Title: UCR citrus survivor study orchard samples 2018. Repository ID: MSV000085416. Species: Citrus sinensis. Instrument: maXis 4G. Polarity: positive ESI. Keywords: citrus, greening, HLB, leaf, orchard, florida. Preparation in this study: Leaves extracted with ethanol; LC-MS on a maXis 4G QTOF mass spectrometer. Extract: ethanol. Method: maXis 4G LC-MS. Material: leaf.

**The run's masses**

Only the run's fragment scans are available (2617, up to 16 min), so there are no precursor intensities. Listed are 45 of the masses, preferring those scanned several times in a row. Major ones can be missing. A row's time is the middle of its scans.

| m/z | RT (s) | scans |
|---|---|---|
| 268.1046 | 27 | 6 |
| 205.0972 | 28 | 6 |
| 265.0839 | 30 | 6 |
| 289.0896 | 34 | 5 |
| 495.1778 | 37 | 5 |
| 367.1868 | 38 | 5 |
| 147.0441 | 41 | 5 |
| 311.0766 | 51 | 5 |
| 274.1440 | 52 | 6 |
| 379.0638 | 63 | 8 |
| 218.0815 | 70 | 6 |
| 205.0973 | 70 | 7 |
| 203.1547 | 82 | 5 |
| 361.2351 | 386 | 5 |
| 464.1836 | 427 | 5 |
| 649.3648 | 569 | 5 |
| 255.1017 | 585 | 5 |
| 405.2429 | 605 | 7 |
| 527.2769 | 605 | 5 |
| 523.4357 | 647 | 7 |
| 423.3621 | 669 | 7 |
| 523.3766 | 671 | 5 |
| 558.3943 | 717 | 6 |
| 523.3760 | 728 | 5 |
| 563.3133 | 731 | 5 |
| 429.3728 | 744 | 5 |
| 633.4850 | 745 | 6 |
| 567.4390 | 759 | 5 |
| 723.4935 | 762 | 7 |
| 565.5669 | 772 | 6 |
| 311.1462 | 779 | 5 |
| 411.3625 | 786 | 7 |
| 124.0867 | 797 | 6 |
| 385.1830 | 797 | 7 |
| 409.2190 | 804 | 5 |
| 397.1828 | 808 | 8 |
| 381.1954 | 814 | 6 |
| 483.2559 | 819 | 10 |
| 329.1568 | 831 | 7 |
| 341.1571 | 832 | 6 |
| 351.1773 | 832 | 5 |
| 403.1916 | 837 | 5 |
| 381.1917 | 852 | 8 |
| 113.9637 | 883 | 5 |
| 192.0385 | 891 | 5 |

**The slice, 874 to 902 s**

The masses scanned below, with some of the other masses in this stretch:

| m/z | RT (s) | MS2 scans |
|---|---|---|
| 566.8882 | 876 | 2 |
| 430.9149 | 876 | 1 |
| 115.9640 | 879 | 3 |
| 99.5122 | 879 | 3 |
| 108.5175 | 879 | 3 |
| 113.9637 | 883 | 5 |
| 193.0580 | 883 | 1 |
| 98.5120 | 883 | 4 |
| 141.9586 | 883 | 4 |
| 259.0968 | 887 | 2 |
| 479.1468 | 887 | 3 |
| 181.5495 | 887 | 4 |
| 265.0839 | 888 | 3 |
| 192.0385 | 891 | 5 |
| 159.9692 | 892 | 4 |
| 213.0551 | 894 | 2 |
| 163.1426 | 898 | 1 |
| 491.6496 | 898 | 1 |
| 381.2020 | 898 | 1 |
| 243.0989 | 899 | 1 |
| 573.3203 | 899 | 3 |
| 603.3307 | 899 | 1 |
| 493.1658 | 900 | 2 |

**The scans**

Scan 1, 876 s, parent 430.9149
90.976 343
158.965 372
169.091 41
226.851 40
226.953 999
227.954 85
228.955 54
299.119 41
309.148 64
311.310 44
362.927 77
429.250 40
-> Likely salt cluster ion. Estimated probability 0.80.

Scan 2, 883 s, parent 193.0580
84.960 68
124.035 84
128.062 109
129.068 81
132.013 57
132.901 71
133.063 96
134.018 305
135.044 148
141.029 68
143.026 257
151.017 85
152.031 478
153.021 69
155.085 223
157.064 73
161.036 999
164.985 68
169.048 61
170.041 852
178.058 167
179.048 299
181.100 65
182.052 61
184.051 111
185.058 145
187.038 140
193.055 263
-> Probably not a sample metabolite as such: calcium adduct ion, CaC6H17O2S+. Estimated probability 0.60.

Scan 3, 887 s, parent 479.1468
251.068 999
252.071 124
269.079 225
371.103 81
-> Composition C28H24NaO6+; not identified further. Estimated probability 0.99. Likely class: Coumarins and derivatives.
Fragment ions: 251.068 C14H12NaO3+; 269.079 C14H14NaO4+; 371.103 C25H16NaO2+

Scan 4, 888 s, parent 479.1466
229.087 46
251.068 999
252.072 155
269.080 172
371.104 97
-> Composition C28H24NaO6+; not identified further. Estimated probability 0.99. Likely class: Coumarins and derivatives.
Fragment ions: 229.087 C14H13O3+; 251.068 C14H12NaO3+; 269.080 C16H13O4+; 371.104 C25H16NaO2+

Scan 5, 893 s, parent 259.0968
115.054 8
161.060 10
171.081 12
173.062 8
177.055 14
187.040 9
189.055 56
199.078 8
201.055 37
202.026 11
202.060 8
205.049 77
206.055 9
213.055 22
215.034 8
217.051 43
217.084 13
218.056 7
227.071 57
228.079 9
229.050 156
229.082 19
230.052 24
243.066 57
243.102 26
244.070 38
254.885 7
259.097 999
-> Composition C15H15O4+; not identified further. Estimated probability 1.00.
Fragment ions: 115.054 C9H7+; 161.060 C10H9O2+; 171.081 C12H11O+; 177.055 C10H9O3+; 189.055 C11H9O3+; 201.055 C12H9O3+; 205.049 C11H9O4+; 213.055 C13H9O3+; 215.034 C12H7O4+; 227.071 C14H11O3+; 229.050 C13H9O4+; 243.066 C14H11O4+; 259.097 C15H15O4+ precursor

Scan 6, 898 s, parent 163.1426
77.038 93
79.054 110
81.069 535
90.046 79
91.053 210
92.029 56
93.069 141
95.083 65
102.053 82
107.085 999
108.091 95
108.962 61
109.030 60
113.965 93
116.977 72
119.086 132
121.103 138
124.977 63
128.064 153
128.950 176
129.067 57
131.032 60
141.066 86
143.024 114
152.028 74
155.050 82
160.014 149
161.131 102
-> No formula scored well. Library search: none.

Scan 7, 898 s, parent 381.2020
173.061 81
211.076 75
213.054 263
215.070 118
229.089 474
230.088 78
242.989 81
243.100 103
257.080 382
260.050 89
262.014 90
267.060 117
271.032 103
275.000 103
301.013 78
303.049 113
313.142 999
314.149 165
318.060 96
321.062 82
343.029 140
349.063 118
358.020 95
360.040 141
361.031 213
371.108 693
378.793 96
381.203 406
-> Tentative composition C22H30NaO4+. This scan alone may not settle the call.

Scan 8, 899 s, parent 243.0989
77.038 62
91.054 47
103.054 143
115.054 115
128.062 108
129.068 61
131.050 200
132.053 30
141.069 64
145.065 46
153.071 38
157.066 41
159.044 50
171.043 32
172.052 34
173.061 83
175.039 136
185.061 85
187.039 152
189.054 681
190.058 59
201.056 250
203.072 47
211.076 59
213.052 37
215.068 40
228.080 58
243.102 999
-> Composition C15H15O3+; not identified further. Estimated probability 0.92.
Fragment ions: 77.038 C6H5+; 91.054 C7H7+; 103.054 C8H7+; 115.054 C9H7+; 128.062 C10H8+•; 131.050 C9H7O+; 145.065 C10H9O+; 157.066 C11H9O+; 159.044 C10H7O2+; 171.043 C11H7O2+; 175.039 C10H7O3+; 187.039 C11H7O3+; 189.054 C11H9O3+; 201.056 C12H9O3+; 211.076 C14H11O2+; 243.102 C15H15O3+ precursor

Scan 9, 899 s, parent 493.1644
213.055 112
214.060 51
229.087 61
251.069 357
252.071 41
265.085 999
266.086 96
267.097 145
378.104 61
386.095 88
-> Likely formula C29H26O6 ([M+Na]+, ion C29H26NaO6+). Estimated probability 0.78.
Fragment ions: 213.055 C13H9O3+; 229.087 C14H13O3+

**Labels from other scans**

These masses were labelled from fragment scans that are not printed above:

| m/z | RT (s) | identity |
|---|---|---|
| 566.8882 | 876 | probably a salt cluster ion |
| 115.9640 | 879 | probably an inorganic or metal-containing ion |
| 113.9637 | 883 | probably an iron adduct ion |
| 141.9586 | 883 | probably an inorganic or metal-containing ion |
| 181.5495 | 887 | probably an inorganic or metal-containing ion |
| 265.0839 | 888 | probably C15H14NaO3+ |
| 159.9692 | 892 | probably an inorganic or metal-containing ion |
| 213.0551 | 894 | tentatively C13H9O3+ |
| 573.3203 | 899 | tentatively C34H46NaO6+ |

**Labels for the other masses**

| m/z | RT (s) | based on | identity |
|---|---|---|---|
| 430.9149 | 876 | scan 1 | probably a salt cluster ion |
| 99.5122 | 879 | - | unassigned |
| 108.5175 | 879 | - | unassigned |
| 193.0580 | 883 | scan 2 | probably a calcium adduct ion |
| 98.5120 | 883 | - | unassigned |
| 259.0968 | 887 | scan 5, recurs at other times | C15H15O4+ (perhaps background, or a peak's tail) |
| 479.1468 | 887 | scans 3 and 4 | C28H24NaO6+ |
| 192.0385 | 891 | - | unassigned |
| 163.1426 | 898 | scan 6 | unassigned |
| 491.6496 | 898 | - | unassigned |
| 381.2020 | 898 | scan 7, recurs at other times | tentatively C22H30NaO4+ (perhaps background, or a peak's tail) |
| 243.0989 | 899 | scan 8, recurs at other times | C15H15O3+ (perhaps background, or a peak's tail) |
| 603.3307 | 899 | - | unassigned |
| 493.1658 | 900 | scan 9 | probably C29H26O6 [M+Na]+ |